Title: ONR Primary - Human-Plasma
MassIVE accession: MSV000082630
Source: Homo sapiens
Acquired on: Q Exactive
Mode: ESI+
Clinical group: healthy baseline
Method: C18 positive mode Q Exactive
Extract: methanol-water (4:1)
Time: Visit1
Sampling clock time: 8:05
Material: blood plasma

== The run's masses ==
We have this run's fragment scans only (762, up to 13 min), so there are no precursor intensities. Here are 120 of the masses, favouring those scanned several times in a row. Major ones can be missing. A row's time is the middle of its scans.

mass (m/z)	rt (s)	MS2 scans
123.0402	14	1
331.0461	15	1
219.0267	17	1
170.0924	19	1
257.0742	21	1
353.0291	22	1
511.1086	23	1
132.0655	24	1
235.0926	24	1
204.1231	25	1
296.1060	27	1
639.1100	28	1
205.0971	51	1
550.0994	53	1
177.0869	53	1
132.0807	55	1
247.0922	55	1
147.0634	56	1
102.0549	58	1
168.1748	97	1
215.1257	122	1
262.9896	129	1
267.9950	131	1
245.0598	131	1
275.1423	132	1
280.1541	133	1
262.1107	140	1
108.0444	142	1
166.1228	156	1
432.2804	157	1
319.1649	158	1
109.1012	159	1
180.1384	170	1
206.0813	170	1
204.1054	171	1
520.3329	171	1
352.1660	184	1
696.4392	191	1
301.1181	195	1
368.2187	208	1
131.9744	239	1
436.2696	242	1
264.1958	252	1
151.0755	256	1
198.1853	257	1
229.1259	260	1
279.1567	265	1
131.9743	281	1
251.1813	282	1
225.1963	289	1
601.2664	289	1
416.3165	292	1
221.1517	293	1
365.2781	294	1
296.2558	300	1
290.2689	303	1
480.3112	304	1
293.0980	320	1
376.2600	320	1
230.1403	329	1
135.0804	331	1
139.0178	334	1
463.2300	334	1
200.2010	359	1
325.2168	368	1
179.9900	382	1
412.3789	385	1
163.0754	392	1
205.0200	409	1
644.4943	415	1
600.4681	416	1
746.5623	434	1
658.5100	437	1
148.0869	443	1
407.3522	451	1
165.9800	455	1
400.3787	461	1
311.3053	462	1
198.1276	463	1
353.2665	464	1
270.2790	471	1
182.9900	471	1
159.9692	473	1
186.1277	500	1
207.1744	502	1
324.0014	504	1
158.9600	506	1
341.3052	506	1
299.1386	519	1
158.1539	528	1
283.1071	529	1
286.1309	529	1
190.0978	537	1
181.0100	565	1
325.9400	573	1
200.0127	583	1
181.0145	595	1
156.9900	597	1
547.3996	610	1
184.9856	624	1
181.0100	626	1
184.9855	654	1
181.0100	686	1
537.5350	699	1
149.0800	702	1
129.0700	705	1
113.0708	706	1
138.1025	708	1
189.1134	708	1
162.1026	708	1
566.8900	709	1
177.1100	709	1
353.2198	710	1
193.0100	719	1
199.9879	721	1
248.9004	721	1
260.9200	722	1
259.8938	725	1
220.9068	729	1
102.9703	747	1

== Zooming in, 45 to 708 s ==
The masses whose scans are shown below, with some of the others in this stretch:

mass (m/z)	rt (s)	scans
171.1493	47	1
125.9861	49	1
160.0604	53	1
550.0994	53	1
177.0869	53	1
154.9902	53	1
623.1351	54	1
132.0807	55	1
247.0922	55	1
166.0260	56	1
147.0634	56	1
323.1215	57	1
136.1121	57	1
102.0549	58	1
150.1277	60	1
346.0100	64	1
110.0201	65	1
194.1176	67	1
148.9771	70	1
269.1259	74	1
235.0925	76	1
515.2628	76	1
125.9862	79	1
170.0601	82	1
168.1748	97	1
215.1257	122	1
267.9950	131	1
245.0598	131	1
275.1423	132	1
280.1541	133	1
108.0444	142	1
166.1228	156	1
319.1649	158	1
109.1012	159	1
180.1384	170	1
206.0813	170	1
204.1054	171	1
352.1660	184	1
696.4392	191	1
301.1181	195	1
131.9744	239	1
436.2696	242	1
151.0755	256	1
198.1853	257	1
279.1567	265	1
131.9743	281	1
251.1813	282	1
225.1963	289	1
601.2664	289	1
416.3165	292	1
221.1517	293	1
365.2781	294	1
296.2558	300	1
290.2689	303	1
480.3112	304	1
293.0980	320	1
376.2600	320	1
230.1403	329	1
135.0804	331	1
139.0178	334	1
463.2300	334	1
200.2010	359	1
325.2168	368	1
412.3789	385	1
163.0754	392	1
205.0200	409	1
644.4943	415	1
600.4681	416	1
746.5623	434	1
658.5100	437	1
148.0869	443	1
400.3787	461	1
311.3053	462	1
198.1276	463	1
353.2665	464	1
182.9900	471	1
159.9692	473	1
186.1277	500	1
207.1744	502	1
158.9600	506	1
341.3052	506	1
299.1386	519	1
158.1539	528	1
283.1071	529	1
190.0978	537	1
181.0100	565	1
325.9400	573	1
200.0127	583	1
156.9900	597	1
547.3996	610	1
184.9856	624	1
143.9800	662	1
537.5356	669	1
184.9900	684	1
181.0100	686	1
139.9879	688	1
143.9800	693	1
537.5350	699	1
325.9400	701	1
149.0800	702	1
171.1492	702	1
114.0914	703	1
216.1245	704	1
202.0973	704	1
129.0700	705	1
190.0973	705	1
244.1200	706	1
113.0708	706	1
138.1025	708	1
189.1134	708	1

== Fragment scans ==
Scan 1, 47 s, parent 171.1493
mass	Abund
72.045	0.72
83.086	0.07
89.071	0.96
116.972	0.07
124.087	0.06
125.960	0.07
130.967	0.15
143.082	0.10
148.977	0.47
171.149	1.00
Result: Tentatively 3-Cyclohexyl-1,1-dimethylurea, CN(C)C(=O)NC1CCCCC1 (C9H18N2O, [M+H]+).
Structure candidates for C9H18N2O [M+H]+, most likely first: 3-Cyclohexyl-1,1-dimethylurea, CN(C)C(=O)NC1CCCCC1 57%; none of these 43%
Annotated peaks: 72.045 C3H6NO+; 83.086 C6H11+; 89.071 C3H9N2O+; 171.149 C9H19N2O+ precursor

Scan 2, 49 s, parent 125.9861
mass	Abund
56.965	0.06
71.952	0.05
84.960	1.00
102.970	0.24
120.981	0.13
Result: Reads as calcium adduct ion (CaC3H4NO2+).

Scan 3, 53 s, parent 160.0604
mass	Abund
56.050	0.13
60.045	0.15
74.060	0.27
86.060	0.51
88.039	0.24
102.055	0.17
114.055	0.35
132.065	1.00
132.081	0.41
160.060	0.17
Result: The ion is C6H10NO4+. Class: Carboxylic acids and derivatives.
Structure candidates, most likely first: N-(2-hydroxyethyl)iminodiacetic acid, O=C(O)CN(CCO)CC(=O)O as [M+H-H2O]+ 24%; 2-(2-oxomorpholin-4-yl)acetic acid, O=C(O)CN1CCOC(=O)C1 as [M+H]+ 14%; 4-(2-hydroxyethyl)morpholine-2,5-dione, O=C1CN(CCO)C(=O)CO1 as [M+H]+ 3%; O=C1CN(CCO)CC(=O)O1 as [M+H]+ (in silico) 3%; none of these 56%
Annotated peaks: 56.050 C3H6N+; 60.045 C2H6NO+; 74.060 C3H8NO+; 86.060 C4H8NO+; 88.039 C3H6NO2+; 102.055 C4H8NO2+; 114.055 C5H8NO2+; 132.065 C5H10NO3+; 160.060 C6H10NO4+ precursor

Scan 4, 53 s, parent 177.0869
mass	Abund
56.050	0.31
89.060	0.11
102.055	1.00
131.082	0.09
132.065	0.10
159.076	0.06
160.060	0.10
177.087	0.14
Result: [M+H]+ of C6H12N2O4, probably Ethylenediaminediacetic acid, O=C(O)CNCCNCC(=O)O. Class: Carboxylic acids and derivatives.
Structure candidates for C6H12N2O4 [M+H]+, most likely first: Ethylenediaminediacetic acid, O=C(O)CNCCNCC(=O)O 71%; 2-[2-aminoethyl(carboxymethyl)amino]acetic acid, NCCN(CC(=O)O)CC(=O)O 11%; none of these 18%
Annotated peaks: 56.050 C3H6N+; 89.060 C4H9O2+; 102.055 C4H8NO2+ from *CCNCC(=O)O; 131.082 C5H11N2O2+; 132.065 C5H10NO3+; 159.076 C6H11N2O3+; 160.060 C6H10NO4+; 177.087 C6H13N2O4+ precursor

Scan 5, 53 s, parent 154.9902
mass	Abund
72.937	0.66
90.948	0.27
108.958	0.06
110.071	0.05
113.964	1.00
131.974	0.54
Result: Likely inorganic or metal-containing ion.

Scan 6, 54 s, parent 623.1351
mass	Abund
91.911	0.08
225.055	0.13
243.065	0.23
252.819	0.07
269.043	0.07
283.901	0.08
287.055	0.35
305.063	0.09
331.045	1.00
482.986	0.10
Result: Formula candidates: C29H28NaO14+ 0.16. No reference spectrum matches.

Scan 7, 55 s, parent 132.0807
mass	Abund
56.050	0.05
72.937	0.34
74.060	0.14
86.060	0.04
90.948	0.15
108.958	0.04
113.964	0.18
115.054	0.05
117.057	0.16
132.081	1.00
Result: The ion is C9H10N+.

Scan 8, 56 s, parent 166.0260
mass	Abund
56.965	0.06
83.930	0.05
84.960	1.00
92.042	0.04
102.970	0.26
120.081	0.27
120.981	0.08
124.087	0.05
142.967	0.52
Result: Likely inorganic or metal-containing ion.

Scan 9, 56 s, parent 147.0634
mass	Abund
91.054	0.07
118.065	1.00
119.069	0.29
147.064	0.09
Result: No formula scored well. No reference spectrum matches.

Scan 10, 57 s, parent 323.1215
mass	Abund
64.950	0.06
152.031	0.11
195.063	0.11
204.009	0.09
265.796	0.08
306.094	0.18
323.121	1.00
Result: Best ion formula, uncertain: C13H20N2NaO6+.
Annotated peaks: 152.031 C5H7NNaO3+; 195.063 C8H12NaO4+; 306.094 C13H17NNaO6+; 323.121 C13H20N2NaO6+ precursor

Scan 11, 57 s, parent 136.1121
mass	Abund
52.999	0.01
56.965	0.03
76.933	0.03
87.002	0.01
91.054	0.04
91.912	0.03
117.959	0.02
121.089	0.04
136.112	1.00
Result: The ion is C9H14N+.

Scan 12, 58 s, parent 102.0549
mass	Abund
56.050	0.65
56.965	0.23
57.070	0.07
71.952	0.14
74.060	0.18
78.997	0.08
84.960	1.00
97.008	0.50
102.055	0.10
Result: Likely formula C4H7NO2 ([M+H]+, ion C4H8NO2+). Much of the strong signal is not assigned to this ion.

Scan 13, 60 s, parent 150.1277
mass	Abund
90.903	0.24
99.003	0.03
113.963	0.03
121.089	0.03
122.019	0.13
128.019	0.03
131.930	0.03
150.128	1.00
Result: The ion is C10H16N+.

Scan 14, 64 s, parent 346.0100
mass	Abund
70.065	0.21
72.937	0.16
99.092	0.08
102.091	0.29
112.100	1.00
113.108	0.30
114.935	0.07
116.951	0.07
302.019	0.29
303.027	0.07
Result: Reads as iron adduct ion (FeC10H14N2O8+).

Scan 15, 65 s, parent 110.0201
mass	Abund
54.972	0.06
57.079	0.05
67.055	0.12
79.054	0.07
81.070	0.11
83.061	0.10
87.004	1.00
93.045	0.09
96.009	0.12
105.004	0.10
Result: Likely inorganic or metal-containing ion. A better scan would help confirm this.

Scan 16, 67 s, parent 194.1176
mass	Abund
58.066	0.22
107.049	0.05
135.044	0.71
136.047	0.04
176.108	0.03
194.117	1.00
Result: [M]+ of C11H16NO2; a weak lead is (4-carboxyphenyl)methyl-trimethylazanium, C[N+](C)(C)Cc1ccc(C(=O)O)cc1 or something close to it.
Structure candidates for C11H16NO2 [M]+, most likely first: (4-carboxyphenyl)methyl-trimethylazanium, C[N+](C)(C)Cc1ccc(C(=O)O)cc1 39%; (3-carboxyphenyl)methyl-trimethylazanium, C[N+](C)(C)Cc1cccc(C(=O)O)c1 6%; none of these 55%
Annotated peaks: 58.066 C3H8N+; 107.049 C7H7O+; 135.044 C8H7O2+; 194.117 C11H16NO2+ precursor

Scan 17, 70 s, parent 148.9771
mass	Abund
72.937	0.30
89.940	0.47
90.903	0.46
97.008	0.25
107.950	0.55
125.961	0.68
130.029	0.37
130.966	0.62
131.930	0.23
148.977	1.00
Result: Likely inorganic or metal-containing ion.

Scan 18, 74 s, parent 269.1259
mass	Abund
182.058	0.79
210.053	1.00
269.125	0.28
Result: Tentatively Hypaphorine, C[N+](C)(C)C(Cc1c[nH]c2ccccc12)C(=O)O (C14H18N2O2, [M+Na]+). A better scan would help confirm this.
Structure candidates, most likely first: Hypaphorine, C[N+](C)(C)C(Cc1c[nH]c2ccccc12)C(=O)O as [M+Na]+ 57%; 3-(1H-indol-3-yl)-2-(propylamino)propanoic acid, CCCNC(Cc1c[nH]c2ccccc12)C(=O)O as [M+Na]+ 21%; 3-(1H-indol-3-yl)-2-(propan-2-ylamino)propanoic acid, CC(C)NC(Cc1c[nH]c2ccccc12)C(=O)O as [M+Na]+ 3%; none of these 19%
Annotated peaks: 182.058 C10H9NNaO+; 210.053 C11H9NNaO2+; 269.125 C14H18N2NaO2+ precursor

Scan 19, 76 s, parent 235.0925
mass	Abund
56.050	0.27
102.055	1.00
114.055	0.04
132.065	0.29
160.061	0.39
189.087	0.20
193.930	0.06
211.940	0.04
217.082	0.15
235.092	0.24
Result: [M+H]+ of C8H14N2O6, probably Ethylenediaminetriacetic acid, O=C(O)CNCCN(CC(=O)O)CC(=O)O. Class: Carboxylic acids and derivatives.
Structure candidates for C8H14N2O6 [M+H]+, most likely first: Ethylenediaminetriacetic acid, O=C(O)CNCCN(CC(=O)O)CC(=O)O 71%; none of these 29%
Annotated peaks: 56.050 C3H6N+; 102.055 C4H8NO2+ from *CCNCC(=O)O; 114.055 C5H8NO2+; 132.065 C5H10NO3+; 160.061 C6H10NO4+ from *CCN(CC(=O)O)CC(=O)O; 189.087 C7H13N2O4+; 217.082 C8H13N2O5+; 235.092 C8H15N2O6+ precursor

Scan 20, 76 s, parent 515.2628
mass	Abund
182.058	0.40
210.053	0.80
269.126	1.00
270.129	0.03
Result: Elutes with scan 18, and together they fit one molecule, C14H18N2O2, as [M+Na]+ there and [2M+Na]+ here. The ion is then C28H36N4NaO4+.
Annotated peaks: 182.058 C10H9NNaO+; 210.053 C11H9NNaO2+; 269.126 C14H18N2NaO2+

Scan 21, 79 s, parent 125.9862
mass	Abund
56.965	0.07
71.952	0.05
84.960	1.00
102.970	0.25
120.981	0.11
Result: Reads as calcium adduct ion (CaC3H4NO2+).

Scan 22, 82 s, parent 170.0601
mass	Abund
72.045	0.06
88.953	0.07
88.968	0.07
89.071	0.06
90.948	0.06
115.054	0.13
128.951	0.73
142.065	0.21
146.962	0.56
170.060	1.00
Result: The ion is C11H8NO+.

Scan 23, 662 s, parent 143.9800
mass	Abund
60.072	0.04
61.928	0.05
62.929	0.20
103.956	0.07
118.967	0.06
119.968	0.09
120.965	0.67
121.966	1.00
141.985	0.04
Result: Likely inorganic or metal-containing ion.

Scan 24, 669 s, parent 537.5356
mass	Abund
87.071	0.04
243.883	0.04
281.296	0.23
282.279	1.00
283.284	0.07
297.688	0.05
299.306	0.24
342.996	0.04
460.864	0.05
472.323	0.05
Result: [M+H]+ of C34H68N2O2; a weak lead is N-[2-(hexadecanoylamino)ethyl]hexadecanamide, CCCCCCCCCCCCCCCC(=O)NCCNC(=O)CCCCCCCCCCCCCCC or something close to it. Class: Fatty Acyls.
Annotated peaks: 281.296 C18H37N2+; 282.279 C18H36NO+; 299.306 C18H39N2O+

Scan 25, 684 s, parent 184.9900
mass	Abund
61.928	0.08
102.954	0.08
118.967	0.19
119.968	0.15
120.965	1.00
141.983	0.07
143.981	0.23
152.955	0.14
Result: Likely inorganic or metal-containing ion.

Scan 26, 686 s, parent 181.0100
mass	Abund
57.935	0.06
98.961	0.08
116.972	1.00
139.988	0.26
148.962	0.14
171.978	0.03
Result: Likely inorganic or metal-containing ion.

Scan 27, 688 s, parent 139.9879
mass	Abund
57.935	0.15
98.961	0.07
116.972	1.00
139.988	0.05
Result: Likely inorganic or metal-containing ion.

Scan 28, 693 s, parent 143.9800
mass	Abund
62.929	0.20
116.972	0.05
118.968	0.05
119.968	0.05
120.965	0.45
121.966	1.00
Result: Likely inorganic or metal-containing ion.

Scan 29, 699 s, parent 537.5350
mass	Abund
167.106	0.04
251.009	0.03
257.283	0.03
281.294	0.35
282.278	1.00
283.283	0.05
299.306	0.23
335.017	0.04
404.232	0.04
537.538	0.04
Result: [M+H]+ of C34H68N2O2; a weak lead is N-[2-(hexadecanoylamino)ethyl]hexadecanamide, CCCCCCCCCCCCCCCC(=O)NCCNC(=O)CCCCCCCCCCCCCCC or something close to it. Class: Fatty Acyls.
Annotated peaks: 281.294 C18H37N2+; 282.278 C18H36NO+; 299.306 C18H39N2O+; 537.538 C34H69N2O2+ precursor

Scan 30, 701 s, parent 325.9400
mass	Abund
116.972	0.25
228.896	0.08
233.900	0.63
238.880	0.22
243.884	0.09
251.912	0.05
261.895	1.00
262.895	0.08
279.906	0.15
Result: Likely inorganic or metal-containing ion.

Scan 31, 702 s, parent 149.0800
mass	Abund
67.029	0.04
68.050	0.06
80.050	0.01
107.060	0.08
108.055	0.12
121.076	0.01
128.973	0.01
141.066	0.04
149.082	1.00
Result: Fragments with one fitting formula: 80.050 C5H6N+, 68.050 C4H6N+, 67.029 C3H3N2+. No formula scored well. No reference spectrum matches.

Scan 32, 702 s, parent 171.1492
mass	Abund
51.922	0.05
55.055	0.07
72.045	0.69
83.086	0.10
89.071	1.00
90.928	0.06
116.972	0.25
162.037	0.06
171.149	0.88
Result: Likely formula C9H18N2O ([M+H]+, ion C9H19N2O+).
Structure candidates for C9H18N2O [M+H]+, most likely first: 3-Cyclohexyl-1,1-dimethylurea, CN(C)C(=O)NC1CCCCC1 19%; none of these 81%
Annotated peaks: 55.055 C4H7+; 72.045 C3H6NO+; 83.086 C6H11+; 89.071 C3H9N2O+; 171.149 C9H19N2O+ precursor

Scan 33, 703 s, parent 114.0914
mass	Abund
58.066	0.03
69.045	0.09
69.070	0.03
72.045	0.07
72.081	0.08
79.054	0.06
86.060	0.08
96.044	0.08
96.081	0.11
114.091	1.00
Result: Likely formula C6H11NO ([M+H]+, ion C6H12NO+).
Structure candidates for C6H11NO [M+H]+, most likely first: Caprolactam, OC1=NCCCCC1 28%; 3-iminohexan-2-one, CCCC(=N)C(C)=O 11%; 1-imino-4-methylpentan-2-one, CC(C)CC(=O)C=N 3%; none of these 58%
Annotated peaks: 58.066 C3H8N+; 69.070 C5H9+; 72.045 C3H6NO+; 72.081 C4H10N+; 79.054 C6H7+; 86.060 C4H8NO+; 96.081 C6H10N+; 114.091 C6H12NO+ precursor

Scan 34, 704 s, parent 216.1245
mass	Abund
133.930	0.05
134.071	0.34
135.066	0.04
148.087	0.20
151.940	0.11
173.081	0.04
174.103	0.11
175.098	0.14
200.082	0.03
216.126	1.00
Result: Formula candidates: C11H14N5+ 0.89. If C11H14N5+: assigned ions: 175.098 C9H11N4+, 174.103 C10H12N3+, 173.081 C9H9N4+, 148.087 C8H10N3+, 135.066 C6H7N4+, 134.071 C7H8N3+. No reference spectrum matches.

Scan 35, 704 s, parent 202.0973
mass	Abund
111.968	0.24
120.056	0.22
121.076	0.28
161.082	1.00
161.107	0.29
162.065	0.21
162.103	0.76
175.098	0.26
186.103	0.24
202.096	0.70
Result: Fragments with one fitting formula: 162.103 C9H12N3+, 161.082 C8H9N4+, 121.076 C7H9N2+, 120.056 C6H6N3+. No formula scored well. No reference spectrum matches.

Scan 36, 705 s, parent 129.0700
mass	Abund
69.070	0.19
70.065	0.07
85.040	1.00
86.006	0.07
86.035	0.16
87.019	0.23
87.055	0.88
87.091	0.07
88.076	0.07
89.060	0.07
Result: No formula scored well. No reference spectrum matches.

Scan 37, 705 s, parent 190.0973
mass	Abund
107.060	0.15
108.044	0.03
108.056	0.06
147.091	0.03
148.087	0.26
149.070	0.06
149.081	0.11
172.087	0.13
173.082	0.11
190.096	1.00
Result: Mass differences fit H2O to 172.087, C2H2O to 148.087, HNCO to 147.091. Formula candidates: C10H12N3O+ 0.84. The first would be C10H11N3O as [M+H]+. If C10H12N3O+: fragments: 172.087 C10H10N3+, 149.070 C8H9N2O+, 148.087 C8H10N3+, 147.091 C9H11N2+, 108.056 C5H6N3+, 108.044 C6H6NO+, 107.060 C6H7N2+. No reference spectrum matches.

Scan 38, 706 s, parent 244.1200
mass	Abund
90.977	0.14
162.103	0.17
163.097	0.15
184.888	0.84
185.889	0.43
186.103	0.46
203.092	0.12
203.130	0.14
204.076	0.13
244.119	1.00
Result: Fragments with one fitting formula: 163.097 C7H15O4+, 162.103 C9H12N3+. No formula scored well. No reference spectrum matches.

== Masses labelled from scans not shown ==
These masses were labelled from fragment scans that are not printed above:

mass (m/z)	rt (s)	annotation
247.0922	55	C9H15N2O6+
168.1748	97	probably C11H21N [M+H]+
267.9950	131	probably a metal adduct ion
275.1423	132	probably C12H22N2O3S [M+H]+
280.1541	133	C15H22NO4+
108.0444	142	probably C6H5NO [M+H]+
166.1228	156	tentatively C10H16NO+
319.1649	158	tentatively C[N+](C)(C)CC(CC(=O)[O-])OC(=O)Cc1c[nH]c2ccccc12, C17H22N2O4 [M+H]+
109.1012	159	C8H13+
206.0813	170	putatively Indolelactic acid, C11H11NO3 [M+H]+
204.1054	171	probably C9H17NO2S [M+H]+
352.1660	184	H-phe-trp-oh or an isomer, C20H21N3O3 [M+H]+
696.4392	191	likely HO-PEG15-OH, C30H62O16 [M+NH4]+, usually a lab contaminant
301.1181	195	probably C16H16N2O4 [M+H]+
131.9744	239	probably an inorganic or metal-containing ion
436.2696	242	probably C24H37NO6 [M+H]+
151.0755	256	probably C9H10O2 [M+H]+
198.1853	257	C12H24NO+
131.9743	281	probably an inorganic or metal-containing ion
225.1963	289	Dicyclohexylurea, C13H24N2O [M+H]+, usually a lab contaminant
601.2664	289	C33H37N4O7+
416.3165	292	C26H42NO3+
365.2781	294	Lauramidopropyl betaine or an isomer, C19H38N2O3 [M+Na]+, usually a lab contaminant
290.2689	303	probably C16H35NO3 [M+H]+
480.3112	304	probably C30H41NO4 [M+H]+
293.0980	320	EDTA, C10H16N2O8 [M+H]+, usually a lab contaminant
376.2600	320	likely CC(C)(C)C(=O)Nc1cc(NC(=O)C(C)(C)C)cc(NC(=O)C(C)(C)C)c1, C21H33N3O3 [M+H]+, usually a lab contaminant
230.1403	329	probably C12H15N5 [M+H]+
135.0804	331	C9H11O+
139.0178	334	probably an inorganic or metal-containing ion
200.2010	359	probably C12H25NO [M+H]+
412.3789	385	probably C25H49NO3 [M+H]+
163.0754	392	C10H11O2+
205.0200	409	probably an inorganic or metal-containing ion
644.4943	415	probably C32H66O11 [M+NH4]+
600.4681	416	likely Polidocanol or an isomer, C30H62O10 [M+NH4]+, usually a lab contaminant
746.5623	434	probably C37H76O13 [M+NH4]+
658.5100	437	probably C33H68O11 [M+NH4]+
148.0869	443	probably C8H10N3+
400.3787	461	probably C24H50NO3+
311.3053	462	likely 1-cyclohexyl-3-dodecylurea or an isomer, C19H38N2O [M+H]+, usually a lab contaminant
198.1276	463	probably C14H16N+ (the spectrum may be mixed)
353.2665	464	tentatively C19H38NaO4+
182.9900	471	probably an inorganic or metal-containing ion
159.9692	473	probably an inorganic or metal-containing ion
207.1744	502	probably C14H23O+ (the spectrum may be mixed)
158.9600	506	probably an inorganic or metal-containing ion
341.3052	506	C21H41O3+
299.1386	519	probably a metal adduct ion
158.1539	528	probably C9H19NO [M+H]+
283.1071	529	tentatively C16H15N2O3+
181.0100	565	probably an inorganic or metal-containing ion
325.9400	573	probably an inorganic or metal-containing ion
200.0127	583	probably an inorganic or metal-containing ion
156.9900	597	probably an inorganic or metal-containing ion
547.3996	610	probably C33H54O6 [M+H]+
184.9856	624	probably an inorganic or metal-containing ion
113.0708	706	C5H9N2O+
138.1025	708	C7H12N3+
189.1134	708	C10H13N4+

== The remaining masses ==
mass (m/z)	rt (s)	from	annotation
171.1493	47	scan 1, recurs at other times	tentatively 3-Cyclohexyl-1,1-dimethylurea, C9H18N2O [M+H]+ (perhaps background, or a peak's tail)
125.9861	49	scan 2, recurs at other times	probably a calcium adduct ion (perhaps background, or a peak's tail)
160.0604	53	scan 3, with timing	probably [M+H-NH3]+ of the molecule that gives 177.0869 (likely Ethylenediaminediacetic acid)
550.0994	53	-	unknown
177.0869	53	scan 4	likely Ethylenediaminediacetic acid, C6H12N2O4 [M+H]+
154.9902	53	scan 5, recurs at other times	probably an inorganic or metal-containing ion (perhaps background, or a peak's tail)
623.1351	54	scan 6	unknown
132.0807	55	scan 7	probably C9H10N+
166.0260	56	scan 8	probably an inorganic or metal-containing ion
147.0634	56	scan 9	unknown
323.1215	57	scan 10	tentatively C13H20N2NaO6+
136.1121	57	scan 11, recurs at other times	probably C9H14N+ (perhaps background, or a peak's tail)
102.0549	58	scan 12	probably C4H7NO2 [M+H]+ (the spectrum may be mixed)
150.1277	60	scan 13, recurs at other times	probably C10H16N+ (perhaps background, or a peak's tail)
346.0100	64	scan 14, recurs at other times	probably an iron adduct ion (perhaps background, or a peak's tail)
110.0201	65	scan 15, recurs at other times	probably an inorganic or metal-containing ion (perhaps background, or a peak's tail)
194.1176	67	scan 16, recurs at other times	tentatively (4-carboxyphenyl)methyl-trimethylazanium or an isomer, C11H16NO2 [M]+, usually a lab contaminant (perhaps background, or a peak's tail)
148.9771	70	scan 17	probably an inorganic or metal-containing ion
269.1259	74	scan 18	tentatively Hypaphorine, C14H18N2O2 [M+Na]+
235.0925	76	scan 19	likely Ethylenediaminetriacetic acid, C8H14N2O6 [M+H]+
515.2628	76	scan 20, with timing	probably [2M+Na]+ of the molecule that gives 269.1259 (tentatively Hypaphorine)
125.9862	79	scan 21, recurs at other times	probably a calcium adduct ion (perhaps background, or a peak's tail)
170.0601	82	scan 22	probably C11H8NO+
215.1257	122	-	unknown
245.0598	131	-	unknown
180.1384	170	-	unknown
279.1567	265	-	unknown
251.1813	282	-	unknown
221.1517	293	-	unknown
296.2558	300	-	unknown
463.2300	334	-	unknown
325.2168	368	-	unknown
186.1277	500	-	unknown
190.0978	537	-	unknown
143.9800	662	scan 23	probably an inorganic or metal-containing ion
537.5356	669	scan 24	tentatively N-[2-(hexadecanoylamino)ethyl]hexadecanamide or an isomer, C34H68N2O2 [M+H]+, usually a lab contaminant
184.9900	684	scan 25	probably an inorganic or metal-containing ion
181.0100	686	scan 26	probably an inorganic or metal-containing ion
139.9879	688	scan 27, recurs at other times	probably an inorganic or metal-containing ion (perhaps background, or a peak's tail)
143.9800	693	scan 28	probably an inorganic or metal-containing ion
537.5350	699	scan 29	tentatively N-[2-(hexadecanoylamino)ethyl]hexadecanamide or an isomer, C34H68N2O2 [M+H]+, usually a lab contaminant
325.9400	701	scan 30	probably an inorganic or metal-containing ion
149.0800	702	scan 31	unknown
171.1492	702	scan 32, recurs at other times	probably C9H18N2O [M+H]+ (perhaps background, or a peak's tail)
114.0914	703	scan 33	probably C6H11NO [M+H]+
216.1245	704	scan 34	unknown
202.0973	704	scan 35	unknown
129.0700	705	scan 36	unknown
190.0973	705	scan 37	unknown
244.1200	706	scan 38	unknown

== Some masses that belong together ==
- At 53 s, 2 masses probably come from one molecule, likely Ethylenediaminediacetic acid (C6H12N2O4): 177.0869 [M+H]+ and 160.0604 [M+H-NH3]+.
- At 74 s, 2 masses probably come from one molecule, tentatively Hypaphorine (C14H18N2O2): 269.1259 [M+Na]+ and 515.2628 [2M+Na]+.